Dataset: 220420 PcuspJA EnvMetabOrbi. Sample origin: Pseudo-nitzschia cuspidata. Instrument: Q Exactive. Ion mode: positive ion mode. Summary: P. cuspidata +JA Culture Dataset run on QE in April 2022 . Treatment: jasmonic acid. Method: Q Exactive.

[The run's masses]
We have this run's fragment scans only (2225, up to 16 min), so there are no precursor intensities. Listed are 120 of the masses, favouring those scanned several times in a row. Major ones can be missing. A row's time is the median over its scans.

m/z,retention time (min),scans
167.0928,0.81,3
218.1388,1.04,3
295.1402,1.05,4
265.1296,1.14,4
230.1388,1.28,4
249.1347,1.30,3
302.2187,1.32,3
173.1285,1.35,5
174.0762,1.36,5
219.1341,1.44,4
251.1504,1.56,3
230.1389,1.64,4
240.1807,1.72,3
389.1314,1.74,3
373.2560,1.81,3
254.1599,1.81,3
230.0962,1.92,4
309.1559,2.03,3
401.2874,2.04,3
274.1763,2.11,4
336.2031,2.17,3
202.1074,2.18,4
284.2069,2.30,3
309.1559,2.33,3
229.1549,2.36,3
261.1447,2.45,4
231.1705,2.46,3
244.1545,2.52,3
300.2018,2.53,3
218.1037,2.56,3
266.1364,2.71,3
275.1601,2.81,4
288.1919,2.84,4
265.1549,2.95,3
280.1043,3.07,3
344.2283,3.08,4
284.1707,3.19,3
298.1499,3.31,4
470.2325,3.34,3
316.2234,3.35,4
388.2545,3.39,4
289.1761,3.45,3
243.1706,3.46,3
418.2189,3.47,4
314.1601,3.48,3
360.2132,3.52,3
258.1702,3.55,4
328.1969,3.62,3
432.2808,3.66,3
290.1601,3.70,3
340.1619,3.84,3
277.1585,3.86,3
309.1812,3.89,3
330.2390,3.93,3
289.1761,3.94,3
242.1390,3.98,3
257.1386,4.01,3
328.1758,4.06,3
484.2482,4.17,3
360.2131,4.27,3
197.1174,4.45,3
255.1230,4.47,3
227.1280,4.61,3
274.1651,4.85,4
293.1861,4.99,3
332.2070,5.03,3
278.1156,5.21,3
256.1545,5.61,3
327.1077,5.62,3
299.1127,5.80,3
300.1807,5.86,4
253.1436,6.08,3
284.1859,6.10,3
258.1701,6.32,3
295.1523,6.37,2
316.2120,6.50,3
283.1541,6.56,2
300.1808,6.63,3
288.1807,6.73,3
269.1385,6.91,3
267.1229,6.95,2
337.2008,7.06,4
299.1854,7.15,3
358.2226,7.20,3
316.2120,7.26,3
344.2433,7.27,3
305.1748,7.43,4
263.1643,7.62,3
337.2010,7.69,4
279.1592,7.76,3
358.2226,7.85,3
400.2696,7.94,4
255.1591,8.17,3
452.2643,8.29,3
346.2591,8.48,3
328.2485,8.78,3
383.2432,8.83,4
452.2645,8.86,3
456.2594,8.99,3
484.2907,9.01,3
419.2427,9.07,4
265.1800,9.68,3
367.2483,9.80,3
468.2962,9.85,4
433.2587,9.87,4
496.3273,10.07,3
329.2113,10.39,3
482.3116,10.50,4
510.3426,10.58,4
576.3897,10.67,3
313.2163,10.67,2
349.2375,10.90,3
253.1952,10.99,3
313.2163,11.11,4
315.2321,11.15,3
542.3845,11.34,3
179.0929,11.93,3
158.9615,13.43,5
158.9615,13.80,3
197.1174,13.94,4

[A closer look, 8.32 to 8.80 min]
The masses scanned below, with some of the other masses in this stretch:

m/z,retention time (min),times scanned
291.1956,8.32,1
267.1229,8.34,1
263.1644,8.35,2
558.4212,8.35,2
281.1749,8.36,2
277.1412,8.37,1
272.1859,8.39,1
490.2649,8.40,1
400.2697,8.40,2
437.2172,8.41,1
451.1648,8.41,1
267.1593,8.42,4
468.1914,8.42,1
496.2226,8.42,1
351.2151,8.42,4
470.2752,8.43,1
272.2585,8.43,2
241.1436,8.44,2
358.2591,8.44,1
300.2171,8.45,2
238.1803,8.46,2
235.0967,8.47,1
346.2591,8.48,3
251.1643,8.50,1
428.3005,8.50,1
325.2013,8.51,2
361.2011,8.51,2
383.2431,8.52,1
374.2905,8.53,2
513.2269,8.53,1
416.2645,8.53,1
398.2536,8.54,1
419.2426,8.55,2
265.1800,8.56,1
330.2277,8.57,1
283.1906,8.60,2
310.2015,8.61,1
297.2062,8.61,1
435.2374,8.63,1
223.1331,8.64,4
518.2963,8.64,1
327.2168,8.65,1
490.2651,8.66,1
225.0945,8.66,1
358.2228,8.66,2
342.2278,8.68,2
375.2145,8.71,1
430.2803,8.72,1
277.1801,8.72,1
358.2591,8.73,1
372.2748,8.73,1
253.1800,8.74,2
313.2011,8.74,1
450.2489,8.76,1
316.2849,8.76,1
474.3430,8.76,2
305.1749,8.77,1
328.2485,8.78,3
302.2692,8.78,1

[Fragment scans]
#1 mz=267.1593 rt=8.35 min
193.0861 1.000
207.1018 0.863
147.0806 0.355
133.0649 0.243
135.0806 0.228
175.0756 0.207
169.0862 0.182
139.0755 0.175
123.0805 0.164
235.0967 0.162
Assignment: Ion formula C15H23O4+; adduct and structure open.
Peak formulas, by exact mass: m/z 207.1018 C12H15O3+ loss of C3H8O; m/z 193.0861 C11H13O3+ loss of C4H10O; m/z 169.0862 C9H13O3+ loss of C6H10O; m/z 147.0806 C10H11O+ loss of C5H12O3; m/z 139.0755 C8H11O2+ loss of C7H12O2; m/z 135.0806 C9H11O+ loss of C6H12O3; m/z 133.0649 C9H9O+ loss of C6H14O3

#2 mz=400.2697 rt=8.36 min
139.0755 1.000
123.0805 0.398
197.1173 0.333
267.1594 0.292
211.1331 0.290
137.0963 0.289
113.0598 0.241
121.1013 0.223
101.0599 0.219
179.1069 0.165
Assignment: Ion C21H38NO6+, likely [M+NH4]+ of C21H34O6; structure open.
Peak formulas, by exact mass: m/z 267.1594 C15H23O4+ loss of C6H15NO2; m/z 211.1331 C12H19O3+ loss of C9H19NO3; m/z 197.1173 C11H17O3+; m/z 179.1069 C11H15O2+; m/z 139.0755 C8H11O2+; m/z 137.0963 C9H13O+; m/z 113.0598 C6H9O2+; m/z 101.0599 C5H9O2+

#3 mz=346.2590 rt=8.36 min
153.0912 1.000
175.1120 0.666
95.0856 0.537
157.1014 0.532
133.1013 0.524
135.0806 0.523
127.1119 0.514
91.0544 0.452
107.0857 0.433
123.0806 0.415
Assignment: Ion formula C18H36NO5+; adduct and structure open.
Peak formulas, by exact mass: m/z 175.1120 C12H15O+; m/z 157.1014 C12H13+; m/z 153.0912 C9H13O2+; m/z 135.0806 C9H11O+; m/z 127.1119 C8H15O+; m/z 107.0857 C8H11+; m/z 95.0856 C7H11+; m/z 91.0544 C7H7+

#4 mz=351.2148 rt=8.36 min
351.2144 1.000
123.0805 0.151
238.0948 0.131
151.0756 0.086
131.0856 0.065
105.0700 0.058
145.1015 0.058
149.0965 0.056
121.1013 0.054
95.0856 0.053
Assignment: Ion C18H32NaO5+, likely [M+Na]+ of C18H32O5; structure open. This ion alone may not settle the call.
Peak formulas, by exact mass: m/z 351.2144 precursor; m/z 151.0756 C9H11O2+; m/z 149.0965 C10H13O+; m/z 145.1015 C11H13+; m/z 105.0700 C8H9+; m/z 95.0856 C7H11+

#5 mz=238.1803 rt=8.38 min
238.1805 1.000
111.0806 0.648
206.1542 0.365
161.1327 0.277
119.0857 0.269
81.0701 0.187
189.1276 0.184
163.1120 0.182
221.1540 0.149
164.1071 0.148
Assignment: Ion formula C14H24NO2+; adduct and structure open.
Peak formulas, by exact mass: m/z 238.1805 precursor; m/z 221.1540 C14H21O2+ loss of NH3; m/z 206.1542 C13H20NO+ loss of CH4O; m/z 189.1276 C13H17O+; m/z 164.1071 C10H14NO+ loss of C4H10O; m/z 163.1120 C11H15O+ loss of C3H9NO; m/z 161.1327 C12H17+ loss of C2H7NO2; m/z 119.0857 C9H11+ loss of C5H13NO2; m/z 111.0806 C7H11O+ loss of C7H13NO; m/z 81.0701 C6H9+ loss of C8H15NO2

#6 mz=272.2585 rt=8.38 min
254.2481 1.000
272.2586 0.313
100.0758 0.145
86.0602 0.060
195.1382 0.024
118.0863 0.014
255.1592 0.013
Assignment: Ion C16H34NO2+, likely [M+H]+ of C16H33NO2; structure open.
Peak formulas, by exact mass: m/z 272.2586 precursor; m/z 254.2481 C16H32NO+ loss of H2O; m/z 100.0758 C5H10NO+ loss of C11H24O; m/z 86.0602 C4H8NO+ loss of C12H26O
Possible structures for C16H33NO2 [M+H]+ (probability): CCCCCCCCCCCCN1CCOC(O)C1 (in silico) 11%; none of these 89%

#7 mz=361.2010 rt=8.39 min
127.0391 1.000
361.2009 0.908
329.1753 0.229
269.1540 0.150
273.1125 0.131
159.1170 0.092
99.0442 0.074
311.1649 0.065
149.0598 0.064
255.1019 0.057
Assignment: Ion C21H29O5+, likely [M+H]+ of C21H28O5; structure open.
Peak formulas, by exact mass: m/z 361.2009 precursor; m/z 329.1753 C20H25O4+ loss of CH4O; m/z 311.1649 C20H23O3+; m/z 273.1125 C16H17O4+ loss of C5H12O; m/z 269.1540 C18H21O2+ loss of C3H8O3; m/z 159.1170 C12H15+; m/z 149.0598 C9H9O2+; m/z 127.0391 C6H7O3+; m/z 99.0442 C5H7O2+

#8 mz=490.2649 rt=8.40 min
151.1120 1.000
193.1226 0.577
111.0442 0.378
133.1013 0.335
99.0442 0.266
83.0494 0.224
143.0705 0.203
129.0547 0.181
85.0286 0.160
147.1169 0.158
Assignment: Best ion formula, uncertain: C23H40NO10+.
Peak formulas, by exact mass: m/z 193.1226 C12H17O2+; m/z 151.1120 C10H15O+; m/z 147.1169 C11H15+; m/z 143.0705 C7H11O3+; m/z 129.0547 C6H9O3+; m/z 111.0442 C6H7O2+; m/z 99.0442 C5H7O2+; m/z 85.0286 C4H5O2+; m/z 83.0494 C5H7O+

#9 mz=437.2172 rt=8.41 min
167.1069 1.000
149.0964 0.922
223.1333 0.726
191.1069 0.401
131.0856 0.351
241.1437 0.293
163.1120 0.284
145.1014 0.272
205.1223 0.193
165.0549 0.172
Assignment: Best ion formula, uncertain: C23H33O8+.
Peak formulas, by exact mass: m/z 241.1437 C13H21O4+ loss of C10H12O4; m/z 223.1333 C13H19O3+; m/z 205.1223 C13H17O2+; m/z 191.1069 C12H15O2+; m/z 167.1069 C10H15O2+; m/z 165.0549 C9H9O3+; m/z 163.1120 C11H15O+; m/z 149.0964 C10H13O+; m/z 145.1014 C11H13+

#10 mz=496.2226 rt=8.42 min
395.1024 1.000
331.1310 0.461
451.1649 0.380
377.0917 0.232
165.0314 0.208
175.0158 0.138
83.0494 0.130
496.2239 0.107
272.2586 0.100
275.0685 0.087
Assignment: Best ion formula, uncertain: C21H40NO8P2+.
Peak formulas, by exact mass: m/z 496.2239 precursor; m/z 451.1649 C19H33O8P2+ loss of C2H7N; m/z 395.1024 C15H25O8P2+ loss of C6H15N; m/z 272.2586 C16H34NO2+; m/z 175.0158 C6H8O4P+; m/z 165.0314 C5H10O4P+; m/z 83.0494 C5H7O+

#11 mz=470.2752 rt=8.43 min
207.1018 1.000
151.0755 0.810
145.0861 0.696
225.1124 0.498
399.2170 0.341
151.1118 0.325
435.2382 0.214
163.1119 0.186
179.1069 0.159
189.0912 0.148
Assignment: Ion C24H40NO8+, likely [M+NH4]+ of C24H36O8; structure open.
Peak formulas, by exact mass: m/z 435.2382 C24H35O7+ loss of H2O + NH3; m/z 399.2170 C24H31O5+; m/z 225.1124 C12H17O4+; m/z 207.1018 C12H15O3+; m/z 189.0912 C12H13O2+; m/z 179.1069 C11H15O2+; m/z 163.1119 C11H15O+; m/z 151.1118 C10H15O+; m/z 151.0755 C9H11O2+; m/z 145.0861 C7H13O3+

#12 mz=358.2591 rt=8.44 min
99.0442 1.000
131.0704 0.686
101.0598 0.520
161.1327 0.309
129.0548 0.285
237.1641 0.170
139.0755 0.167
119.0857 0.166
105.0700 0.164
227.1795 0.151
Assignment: Ion C19H36NO5+, likely [M+NH4]+ of C19H32O5; structure open.
Peak formulas, by exact mass: m/z 227.1795 C17H23+; m/z 161.1327 C12H17+; m/z 139.0755 C8H11O2+; m/z 131.0704 C6H11O3+; m/z 129.0548 C6H9O3+; m/z 119.0857 C9H11+; m/z 105.0700 C8H9+; m/z 101.0598 C5H9O2+; m/z 99.0442 C5H7O2+

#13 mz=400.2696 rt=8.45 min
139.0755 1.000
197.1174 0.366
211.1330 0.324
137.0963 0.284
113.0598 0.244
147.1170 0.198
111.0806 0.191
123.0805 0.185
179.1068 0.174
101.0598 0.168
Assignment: Ion C21H38NO6+, likely [M+NH4]+ of C21H34O6; structure open.
Peak formulas, by exact mass: m/z 211.1330 C12H19O3+ loss of C9H19NO3; m/z 197.1174 C11H17O3+; m/z 179.1068 C11H15O2+; m/z 147.1170 C11H15+; m/z 139.0755 C8H11O2+; m/z 137.0963 C9H13O+; m/z 113.0598 C6H9O2+; m/z 111.0806 C7H11O+; m/z 101.0598 C5H9O2+

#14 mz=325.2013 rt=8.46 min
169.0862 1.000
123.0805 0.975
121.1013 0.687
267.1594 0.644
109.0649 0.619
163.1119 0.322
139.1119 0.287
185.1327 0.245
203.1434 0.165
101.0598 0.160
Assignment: Ion formula C18H29O5+; adduct and structure open.
Peak formulas, by exact mass: m/z 267.1594 C15H23O4+ loss of C3H6O; m/z 203.1434 C14H19O+ loss of C4H10O4; m/z 169.0862 C9H13O3+ loss of C9H16O2; m/z 163.1119 C11H15O+ loss of C7H14O4; m/z 139.1119 C9H15O+ loss of C9H14O4; m/z 109.0649 C7H9O+; m/z 101.0598 C5H9O2+

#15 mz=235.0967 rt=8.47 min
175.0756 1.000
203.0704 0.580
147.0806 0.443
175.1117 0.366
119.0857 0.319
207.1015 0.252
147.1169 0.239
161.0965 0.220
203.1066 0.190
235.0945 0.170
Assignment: Ion formula C13H15O4+; adduct and structure open.
Peak formulas, by exact mass: m/z 235.0945 precursor; m/z 207.1015 C12H15O3+ loss of CO; m/z 203.0704 C12H11O3+ loss of CH4O; m/z 175.0756 C11H11O2+ loss of C2H4O2; m/z 161.0965 C11H13O+ loss of C2H2O3; m/z 147.1169 C11H15+ loss of C2O4; m/z 147.0806 C10H11O+ loss of C3H4O3; m/z 119.0857 C9H11+ loss of C4H4O4

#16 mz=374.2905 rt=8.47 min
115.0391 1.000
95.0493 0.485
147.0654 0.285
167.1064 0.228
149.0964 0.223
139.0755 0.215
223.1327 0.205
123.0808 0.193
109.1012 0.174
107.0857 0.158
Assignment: Best ion formula, uncertain: C20H40NO5+.
Peak formulas, by exact mass: m/z 167.1064 C10H15O2+; m/z 149.0964 C10H13O+; m/z 147.0654 C6H11O4+; m/z 139.0755 C8H11O2+; m/z 115.0391 C5H7O3+; m/z 109.1012 C8H13+; m/z 107.0857 C8H11+; m/z 95.0493 C6H7O+

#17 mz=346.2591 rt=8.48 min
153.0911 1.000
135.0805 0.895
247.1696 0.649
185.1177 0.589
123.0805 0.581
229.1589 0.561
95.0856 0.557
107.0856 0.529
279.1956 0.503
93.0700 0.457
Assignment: Elutes with scan 4, and the two masses fit one molecule, C18H32O5, as [M+Na]+ there and [M+NH4]+ here. The ion is then C18H36NO5+.
Peak formulas, by exact mass: m/z 279.1956 C17H27O3+; m/z 247.1696 C16H23O2+; m/z 229.1589 C16H21O+; m/z 185.1177 C10H17O3+ loss of C8H19NO2; m/z 153.0911 C9H13O2+; m/z 135.0805 C9H11O+; m/z 107.0856 C8H11+; m/z 95.0856 C7H11+; m/z 93.0700 C7H9+

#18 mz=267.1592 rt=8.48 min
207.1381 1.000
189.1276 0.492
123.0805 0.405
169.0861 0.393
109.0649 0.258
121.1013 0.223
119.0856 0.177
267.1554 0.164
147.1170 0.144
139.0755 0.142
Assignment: Ion formula C15H23O4+; adduct and structure open.
Peak formulas, by exact mass: m/z 207.1381 C13H19O2+ loss of C2H4O2; m/z 189.1276 C13H17O+ loss of C2H6O3; m/z 169.0861 C9H13O3+ loss of C6H10O; m/z 147.1170 C11H15+ loss of C4H8O4; m/z 139.0755 C8H11O2+ loss of C7H12O2; m/z 119.0856 C9H11+ loss of C6H12O4; m/z 109.0649 C7H9O+ loss of C8H14O3

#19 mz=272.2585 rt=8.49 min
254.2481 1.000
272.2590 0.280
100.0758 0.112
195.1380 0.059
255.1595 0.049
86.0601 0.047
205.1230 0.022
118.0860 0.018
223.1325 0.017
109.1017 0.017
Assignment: Ion C16H34NO2+, likely [M+H]+ of C16H33NO2; structure open.
Peak formulas, by exact mass: m/z 272.2590 precursor; m/z 254.2481 C16H32NO+ loss of H2O; m/z 100.0758 C5H10NO+ loss of C11H24O; m/z 86.0601 C4H8NO+ loss of C12H26O
Possible structures for C16H33NO2 [M+H]+ (probability): CCCCCCCCCCCCN1CCOC(O)C1 (in silico) 11%; none of these 89%

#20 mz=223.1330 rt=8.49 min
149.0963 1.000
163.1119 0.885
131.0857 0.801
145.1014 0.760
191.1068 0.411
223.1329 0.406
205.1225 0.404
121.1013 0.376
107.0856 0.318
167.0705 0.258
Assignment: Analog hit: Methyl jasmonate | CCC=CCC1C(=O)CCC1CC(=O)OC | [M+H]+ | delta -2.0157 | -H2. 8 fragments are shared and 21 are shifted. So [M+H]+ of C13H18O3. Most simply two fewer hydrogens (one more ring or double bond), position undetermined. The scaffold is a hypothesis.
Peak formulas, by exact mass: m/z 223.1329 precursor; m/z 205.1225 C13H17O2+ loss of H2O; m/z 191.1068 C12H15O2+ loss of CH4O; m/z 167.0705 C9H11O3+ loss of C4H8; m/z 163.1119 C11H15O+ loss of C2H4O2; m/z 149.0963 C10H13O+ loss of C3H6O2; m/z 145.1014 C11H13+ loss of C2H6O3; m/z 107.0856 C8H11+ loss of C5H8O3

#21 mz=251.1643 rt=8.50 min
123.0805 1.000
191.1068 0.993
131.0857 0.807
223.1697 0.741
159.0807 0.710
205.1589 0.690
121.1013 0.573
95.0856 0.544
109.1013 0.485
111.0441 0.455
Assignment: Ion C15H23O3+, likely [M+H]+ of C15H22O3; structure open.
Peak formulas, by exact mass: m/z 223.1697 C14H23O2+ loss of CO; m/z 205.1589 C14H21O+ loss of CH2O2; m/z 191.1068 C12H15O2+ loss of C3H8O; m/z 111.0441 C6H7O2+ loss of C9H16O; m/z 109.1013 C8H13+ loss of C7H10O3; m/z 95.0856 C7H11+ loss of C8H12O3

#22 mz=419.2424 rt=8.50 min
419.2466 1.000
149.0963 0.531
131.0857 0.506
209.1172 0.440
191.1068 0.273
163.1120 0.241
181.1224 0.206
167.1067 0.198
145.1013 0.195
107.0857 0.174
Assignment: Tentative formulas, best first: C24H35O6+, score 0.66. Assuming C24H35O6+: peaks explained: 209.1172 C12H17O3+, 191.1068 C12H15O2+, 181.1224 C11H17O2+, 167.1067 C10H15O2+, 163.1120 C11H15O+, 149.0963 C10H13O+, 145.1013 C11H13+, 107.0857 C8H11+.

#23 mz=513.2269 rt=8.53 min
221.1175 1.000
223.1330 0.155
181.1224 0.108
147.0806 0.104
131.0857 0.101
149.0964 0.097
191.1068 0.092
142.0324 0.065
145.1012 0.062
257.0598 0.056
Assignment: Fragments with one fitting formula: 149.0964 C10H13O+, 145.1012 C11H13+. Tentative formulas, best first: C24H37N2O8S+, score 0.23.

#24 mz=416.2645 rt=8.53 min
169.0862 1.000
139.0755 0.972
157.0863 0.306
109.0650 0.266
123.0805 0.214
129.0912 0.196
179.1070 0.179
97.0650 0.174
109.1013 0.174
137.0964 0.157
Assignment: Ion C21H38NO7+, likely [M+NH4]+ of C21H34O7; structure open.
Peak formulas, by exact mass: m/z 179.1070 C11H15O2+; m/z 169.0862 C9H13O3+; m/z 157.0863 C8H13O3+; m/z 139.0755 C8H11O2+; m/z 137.0964 C9H13O+; m/z 129.0912 C7H13O2+; m/z 109.1013 C8H13+; m/z 109.0650 C7H9O+; m/z 97.0650 C6H9O+

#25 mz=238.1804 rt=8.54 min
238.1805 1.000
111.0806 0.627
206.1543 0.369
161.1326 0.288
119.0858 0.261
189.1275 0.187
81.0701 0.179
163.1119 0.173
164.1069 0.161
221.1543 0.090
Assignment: Ion formula C14H24NO2+; adduct and structure open.
Peak formulas, by exact mass: m/z 238.1805 precursor; m/z 221.1543 C14H21O2+ loss of NH3; m/z 206.1543 C13H20NO+ loss of CH4O; m/z 189.1275 C13H17O+; m/z 164.1069 C10H14NO+ loss of C4H10O; m/z 163.1119 C11H15O+ loss of C3H9NO; m/z 161.1326 C12H17+ loss of C2H7NO2; m/z 119.0858 C9H11+ loss of C5H13NO2; m/z 111.0806 C7H11O+ loss of C7H13NO; m/z 81.0701 C6H9+ loss of C8H15NO2

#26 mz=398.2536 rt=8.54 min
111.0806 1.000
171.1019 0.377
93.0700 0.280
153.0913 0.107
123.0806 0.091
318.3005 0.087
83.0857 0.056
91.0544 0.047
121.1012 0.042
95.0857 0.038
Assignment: Best ion formula, uncertain: C21H36NO6+.
Peak formulas, by exact mass: m/z 171.1019 C9H15O3+; m/z 153.0913 C9H13O2+; m/z 111.0806 C7H11O+; m/z 93.0700 C7H9+; m/z 91.0544 C7H7+; m/z 83.0857 C6H11+
Possible structures for C21H32O6 [M+NH4]+ (probability): CC(C)(COC(=O)C1CCC2(C)OC2C1)COC(=O)C1CCC2(C)OC2C1 29%; CC12CCC(C(=O)OCCCCCOC(=O)C3CCC4(C)OC4C3)CC1O2 3%; none of these 68%

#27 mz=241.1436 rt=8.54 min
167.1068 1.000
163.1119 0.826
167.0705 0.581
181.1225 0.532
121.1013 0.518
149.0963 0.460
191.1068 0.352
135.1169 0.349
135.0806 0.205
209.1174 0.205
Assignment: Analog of Methyl jasmonate (CCC=CCC1C(=O)CCC1CC(=O)OC); mass difference +15.9949, +O. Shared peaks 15, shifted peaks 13. Ion C13H21O4+, neutral C13H20O4. The scaffold is a hypothesis.
Peak formulas, by exact mass: m/z 209.1174 C12H17O3+ loss of CH4O; m/z 191.1068 C12H15O2+; m/z 181.1225 C11H17O2+ loss of C2H4O2; m/z 167.1068 C10H15O2+ loss of C3H6O2; m/z 167.0705 C9H11O3+ loss of C4H10O; m/z 163.1119 C11H15O+ loss of C2H6O3; m/z 149.0963 C10H13O+ loss of C3H8O3; m/z 135.0806 C9H11O+ loss of C4H10O3

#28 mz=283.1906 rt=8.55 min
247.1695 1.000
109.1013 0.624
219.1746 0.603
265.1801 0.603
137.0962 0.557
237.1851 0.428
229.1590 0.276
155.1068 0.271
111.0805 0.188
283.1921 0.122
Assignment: Ion formula C16H27O4+; adduct and structure open.
Peak formulas, by exact mass: m/z 283.1921 precursor; m/z 265.1801 C16H25O3+ loss of H2O; m/z 247.1695 C16H23O2+ loss of 2 H2O; m/z 237.1851 C15H25O2+ loss of CH2O2; m/z 229.1590 C16H21O+ loss of 3 H2O; m/z 219.1746 C15H23O+ loss of CH2O2 + H2O; m/z 155.1068 C9H15O2+ loss of C7H12O2; m/z 137.0962 C9H13O+ loss of C7H14O3; m/z 111.0805 C7H11O+ loss of C9H16O3; m/z 109.1013 C8H13+ loss of C8H14O4

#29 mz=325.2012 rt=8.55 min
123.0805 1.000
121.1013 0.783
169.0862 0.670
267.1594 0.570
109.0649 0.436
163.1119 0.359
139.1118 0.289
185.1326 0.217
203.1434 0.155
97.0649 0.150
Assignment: Ion formula C18H29O5+; adduct and structure open.
Peak formulas, by exact mass: m/z 267.1594 C15H23O4+ loss of C3H6O; m/z 203.1434 C14H19O+ loss of C4H10O4; m/z 169.0862 C9H13O3+ loss of C9H16O2; m/z 163.1119 C11H15O+ loss of C7H14O4; m/z 139.1118 C9H15O+ loss of C9H14O4; m/z 109.0649 C7H9O+; m/z 97.0649 C6H9O+

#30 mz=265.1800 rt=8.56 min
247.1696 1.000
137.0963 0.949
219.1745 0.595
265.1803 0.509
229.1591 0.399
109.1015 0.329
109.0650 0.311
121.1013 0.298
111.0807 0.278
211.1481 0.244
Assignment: Ion formula C16H25O3+; adduct and structure open.
Peak formulas, by exact mass: m/z 265.1803 precursor; m/z 247.1696 C16H23O2+ loss of H2O; m/z 229.1591 C16H21O+ loss of 2 H2O; m/z 219.1745 C15H23O+ loss of CH2O2; m/z 211.1481 C16H19+ loss of 3 H2O; m/z 137.0963 C9H13O+ loss of C7H12O2; m/z 111.0807 C7H11O+ loss of C9H14O2; m/z 109.1015 C8H13+ loss of C8H12O3; m/z 109.0650 C7H9O+ loss of C9H16O2

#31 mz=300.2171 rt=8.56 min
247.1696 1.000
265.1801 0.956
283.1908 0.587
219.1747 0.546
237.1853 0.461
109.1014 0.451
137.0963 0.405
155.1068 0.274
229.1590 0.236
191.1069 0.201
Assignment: Ion C16H30NO4+, likely [M+NH4]+ of C16H26O4; structure open.
Peak formulas, by exact mass: m/z 283.1908 C16H27O4+ loss of NH3; m/z 265.1801 C16H25O3+ loss of H2O + NH3; m/z 247.1696 C16H23O2+ loss of 2 H2O + NH3; m/z 237.1853 C15H25O2+ loss of CH5NO2; m/z 229.1590 C16H21O+; m/z 219.1747 C15H23O+; m/z 155.1068 C9H15O2+ loss of C7H15NO2; m/z 137.0963 C9H13O+ loss of C7H17NO3; m/z 109.1014 C8H13+ loss of C8H17NO4

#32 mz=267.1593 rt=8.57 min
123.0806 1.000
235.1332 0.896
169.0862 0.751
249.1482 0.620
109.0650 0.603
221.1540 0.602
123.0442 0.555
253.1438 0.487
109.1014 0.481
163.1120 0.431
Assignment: Ion formula C15H23O4+; adduct and structure open.
Peak formulas, by exact mass: m/z 253.1438 C14H21O4+ loss of CH2; m/z 249.1482 C15H21O3+ loss of H2O; m/z 235.1332 C14H19O3+ loss of CH4O; m/z 221.1540 C14H21O2+ loss of CH2O2; m/z 169.0862 C9H13O3+ loss of C6H10O; m/z 163.1120 C11H15O+ loss of C4H8O3; m/z 123.0442 C7H7O2+ loss of C8H16O2; m/z 109.1014 C8H13+ loss of C7H10O4; m/z 109.0650 C7H9O+ loss of C8H14O3

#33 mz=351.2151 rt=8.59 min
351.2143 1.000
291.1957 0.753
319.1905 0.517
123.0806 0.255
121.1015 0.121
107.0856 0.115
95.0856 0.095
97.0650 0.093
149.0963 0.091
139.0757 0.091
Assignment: Ion C18H32NaO5+, likely [M+Na]+ of C18H32O5; structure open. This ion alone may not settle the call.
Peak formulas, by exact mass: m/z 351.2143 precursor; m/z 291.1957 C18H27O3+; m/z 149.0963 C10H13O+; m/z 139.0757 C8H11O2+; m/z 107.0856 C8H11+; m/z 97.0650 C6H9O+; m/z 95.0856 C7H11+

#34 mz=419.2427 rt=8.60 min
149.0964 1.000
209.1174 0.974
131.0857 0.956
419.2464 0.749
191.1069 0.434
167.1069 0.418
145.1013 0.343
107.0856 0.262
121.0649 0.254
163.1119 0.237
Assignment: Tentative formulas, best first: C24H35O6+, score 0.86. Assuming C24H35O6+: assigned ions: 209.1174 C12H17O3+, 191.1069 C12H15O2+, 167.1069 C10H15O2+, 163.1119 C11H15O+, 149.0964 C10H13O+, 145.1013 C11H13+, 121.0649 C8H9O+, 107.0856 C8H11+. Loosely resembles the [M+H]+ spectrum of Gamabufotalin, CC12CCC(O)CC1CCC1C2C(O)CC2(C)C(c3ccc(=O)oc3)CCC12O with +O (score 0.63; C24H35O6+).

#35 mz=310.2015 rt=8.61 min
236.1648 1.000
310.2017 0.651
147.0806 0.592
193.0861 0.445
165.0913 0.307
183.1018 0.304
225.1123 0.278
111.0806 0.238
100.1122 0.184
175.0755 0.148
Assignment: Ion formula C17H28NO4+; adduct and structure open.
Peak formulas, by exact mass: m/z 310.2017 precursor; m/z 236.1648 C14H22NO2+ loss of C3H6O2; m/z 225.1123 C12H17O4+ loss of C5H11N; m/z 193.0861 C11H13O3+ loss of C6H15NO; m/z 183.1018 C10H15O3+ loss of C7H13NO; m/z 165.0913 C10H13O2+ loss of C7H15NO2; m/z 147.0806 C10H11O+ loss of C7H17NO3; m/z 111.0806 C7H11O+ loss of C10H17NO3; m/z 100.1122 C6H14N+

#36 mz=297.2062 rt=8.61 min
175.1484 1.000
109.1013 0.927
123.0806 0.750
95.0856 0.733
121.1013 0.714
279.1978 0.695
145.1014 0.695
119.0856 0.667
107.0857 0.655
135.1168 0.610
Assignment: Ion formula C17H29O4+; adduct and structure open.
Peak formulas, by exact mass: m/z 175.1484 C13H19+ loss of C4H10O4; m/z 145.1014 C11H13+; m/z 135.1168 C10H15+ loss of C7H14O4; m/z 119.0856 C9H11+ loss of C8H18O4; m/z 109.1013 C8H13+ loss of C9H16O4; m/z 107.0857 C8H11+ loss of C9H18O4; m/z 95.0856 C7H11+

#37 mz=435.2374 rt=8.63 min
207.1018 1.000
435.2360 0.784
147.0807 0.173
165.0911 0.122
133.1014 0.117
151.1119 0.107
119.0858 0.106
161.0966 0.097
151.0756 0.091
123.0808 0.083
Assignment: Ion formula C24H35O7+; adduct and structure open.
Peak formulas, by exact mass: m/z 435.2360 precursor; m/z 207.1018 C12H15O3+; m/z 165.0911 C10H13O2+; m/z 161.0966 C11H13O+; m/z 151.1119 C10H15O+; m/z 151.0756 C9H11O2+; m/z 147.0807 C10H11O+; m/z 119.0858 C9H11+

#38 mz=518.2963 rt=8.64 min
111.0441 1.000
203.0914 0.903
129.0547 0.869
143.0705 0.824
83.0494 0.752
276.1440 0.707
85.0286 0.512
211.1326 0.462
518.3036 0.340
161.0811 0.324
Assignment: Ion formula C25H44NO10+; adduct and structure open.
Peak formulas, by exact mass: m/z 276.1440 C12H22NO6+; m/z 211.1326 C12H19O3+; m/z 203.0914 C9H15O5+; m/z 161.0811 C7H13O4+; m/z 143.0705 C7H11O3+; m/z 129.0547 C6H9O3+; m/z 111.0441 C6H7O2+; m/z 85.0286 C4H5O2+; m/z 83.0494 C5H7O+

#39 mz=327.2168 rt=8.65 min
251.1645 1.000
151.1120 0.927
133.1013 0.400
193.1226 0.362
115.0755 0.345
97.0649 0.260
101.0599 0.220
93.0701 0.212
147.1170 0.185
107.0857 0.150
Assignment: Best ion formula, uncertain: C18H31O5+.
Peak formulas, by exact mass: m/z 251.1645 C15H23O3+ loss of C3H8O2; m/z 193.1226 C12H17O2+ loss of C6H14O3; m/z 151.1120 C10H15O+ loss of C8H16O4; m/z 147.1170 C11H15+ loss of C7H16O5; m/z 115.0755 C6H11O2+; m/z 107.0857 C8H11+; m/z 101.0599 C5H9O2+; m/z 97.0649 C6H9O+; m/z 93.0701 C7H9+

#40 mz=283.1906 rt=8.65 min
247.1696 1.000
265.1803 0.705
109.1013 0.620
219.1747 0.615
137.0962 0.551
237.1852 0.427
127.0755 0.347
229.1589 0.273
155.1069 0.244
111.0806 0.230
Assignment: Ion formula C16H27O4+; adduct and structure open.
Peak formulas, by exact mass: m/z 265.1803 C16H25O3+ loss of H2O; m/z 247.1696 C16H23O2+ loss of 2 H2O; m/z 237.1852 C15H25O2+ loss of CH2O2; m/z 229.1589 C16H21O+ loss of 3 H2O; m/z 219.1747 C15H23O+ loss of CH2O2 + H2O; m/z 155.1069 C9H15O2+ loss of C7H12O2; m/z 137.0962 C9H13O+ loss of C7H14O3; m/z 127.0755 C7H11O2+ loss of C9H16O2; m/z 111.0806 C7H11O+ loss of C9H16O3; m/z 109.1013 C8H13+ loss of C8H14O4

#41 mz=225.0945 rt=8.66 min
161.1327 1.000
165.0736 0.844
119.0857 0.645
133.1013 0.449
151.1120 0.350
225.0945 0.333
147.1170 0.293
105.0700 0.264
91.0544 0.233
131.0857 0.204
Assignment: Best ion formula, uncertain: C12H17O2S+.
Peak formulas, by exact mass: m/z 225.0945 precursor; m/z 165.0736 C10H13S+ loss of C2H4O2; m/z 161.1327 C12H17+ loss of O2S; m/z 151.1120 C10H15O+ loss of C2H2OS; m/z 147.1170 C11H15+ loss of CH2O2S; m/z 119.0857 C9H11+ loss of C3H6O2S; m/z 105.0700 C8H9+ loss of C4H8O2S; m/z 91.0544 C7H7+ loss of C5H10O2S

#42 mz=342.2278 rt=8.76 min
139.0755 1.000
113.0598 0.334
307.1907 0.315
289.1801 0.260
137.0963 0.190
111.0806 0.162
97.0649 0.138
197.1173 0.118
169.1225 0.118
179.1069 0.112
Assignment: Ion formula C18H32NO5+; adduct and structure open.
Peak formulas, by exact mass: m/z 307.1907 C18H27O4+ loss of H2O + NH3; m/z 289.1801 C18H25O3+ loss of 2 H2O + NH3; m/z 197.1173 C11H17O3+ loss of C7H15NO2; m/z 179.1069 C11H15O2+ loss of C7H17NO3; m/z 169.1225 C10H17O2+ loss of C8H15NO3; m/z 139.0755 C8H11O2+; m/z 137.0963 C9H13O+; m/z 113.0598 C6H9O2+; m/z 111.0806 C7H11O+; m/z 97.0649 C6H9O+

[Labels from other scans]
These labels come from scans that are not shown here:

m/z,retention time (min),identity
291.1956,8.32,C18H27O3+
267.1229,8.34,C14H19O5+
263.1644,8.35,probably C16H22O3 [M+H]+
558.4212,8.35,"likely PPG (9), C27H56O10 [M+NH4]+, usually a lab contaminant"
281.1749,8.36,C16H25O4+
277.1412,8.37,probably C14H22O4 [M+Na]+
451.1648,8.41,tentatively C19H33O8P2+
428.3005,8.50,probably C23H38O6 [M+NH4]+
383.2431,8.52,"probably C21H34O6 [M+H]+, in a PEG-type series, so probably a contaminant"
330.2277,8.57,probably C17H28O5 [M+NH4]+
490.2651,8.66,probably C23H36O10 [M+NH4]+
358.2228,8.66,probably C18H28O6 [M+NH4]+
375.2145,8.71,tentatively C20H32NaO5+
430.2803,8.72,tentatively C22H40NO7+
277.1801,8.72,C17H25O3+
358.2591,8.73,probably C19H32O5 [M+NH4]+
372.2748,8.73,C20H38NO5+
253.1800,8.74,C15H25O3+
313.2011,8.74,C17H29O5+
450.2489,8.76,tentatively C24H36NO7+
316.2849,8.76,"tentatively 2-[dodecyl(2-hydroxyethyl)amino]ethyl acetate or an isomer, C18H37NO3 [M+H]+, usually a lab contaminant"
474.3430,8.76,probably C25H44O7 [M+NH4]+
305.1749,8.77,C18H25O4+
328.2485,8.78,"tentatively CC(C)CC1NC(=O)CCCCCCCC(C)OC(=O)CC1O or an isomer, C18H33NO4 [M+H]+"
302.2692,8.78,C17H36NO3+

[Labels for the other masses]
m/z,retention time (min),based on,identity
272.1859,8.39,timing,probably [M+NH4]+ of the molecule that gives 277.1412 (C14H22O4)
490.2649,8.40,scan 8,tentatively C23H40NO10+
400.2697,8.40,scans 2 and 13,probably C21H34O6 [M+NH4]+
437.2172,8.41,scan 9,tentatively C23H33O8+
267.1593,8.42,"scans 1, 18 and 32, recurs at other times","C15H23O4+ (perhaps background, or a peak's tail)"
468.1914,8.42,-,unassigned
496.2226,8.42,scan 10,tentatively C21H40NO8P2+
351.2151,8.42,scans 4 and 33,probably C18H32O5 [M+Na]+
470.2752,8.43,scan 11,probably C24H36O8 [M+NH4]+
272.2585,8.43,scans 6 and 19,probably C16H33NO2 [M+H]+
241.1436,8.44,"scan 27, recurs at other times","C13H21O4+ (perhaps background, or a peak's tail)"
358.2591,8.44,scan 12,probably C19H32O5 [M+NH4]+
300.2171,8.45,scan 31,probably C16H26O4 [M+NH4]+
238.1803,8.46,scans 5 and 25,C14H24NO2+
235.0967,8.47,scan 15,C13H15O4+
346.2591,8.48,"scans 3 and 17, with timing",probably [M+NH4]+ of the molecule that gives 351.2151 (C18H32O5)
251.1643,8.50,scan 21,"probably C15H22O3 [M+H]+, in a PEG-type series, so probably a contaminant"
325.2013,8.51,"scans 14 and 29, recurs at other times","C18H29O5+ (perhaps background, or a peak's tail)"
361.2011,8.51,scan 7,probably C21H28O5 [M+H]+
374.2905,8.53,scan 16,tentatively C20H40NO5+
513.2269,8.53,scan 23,unassigned
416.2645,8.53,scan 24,probably C21H34O7 [M+NH4]+
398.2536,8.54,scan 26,tentatively C21H36NO6+
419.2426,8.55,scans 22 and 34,unassigned
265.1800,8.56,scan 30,C16H25O3+
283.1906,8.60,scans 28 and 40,C16H27O4+
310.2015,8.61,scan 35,C17H28NO4+
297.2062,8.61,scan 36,C17H29O4+
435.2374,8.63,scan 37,C24H35O7+
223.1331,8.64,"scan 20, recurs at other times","probably C13H18O3 [M+H]+ (perhaps background, or a peak's tail)"
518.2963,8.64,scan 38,C25H44NO10+
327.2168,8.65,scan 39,tentatively C18H31O5+
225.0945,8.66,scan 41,tentatively C12H17O2S+
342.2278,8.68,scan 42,C18H32NO5+

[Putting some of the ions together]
- At 8.37 min, 2 masses probably come from one molecule, C14H22O4: 277.1412 [M+Na]+ and 272.1859 [M+NH4]+.
- At 8.42 min, 2 masses probably come from one molecule, C18H32O5: 351.2151 [M+Na]+ and 346.2591 [M+NH4]+.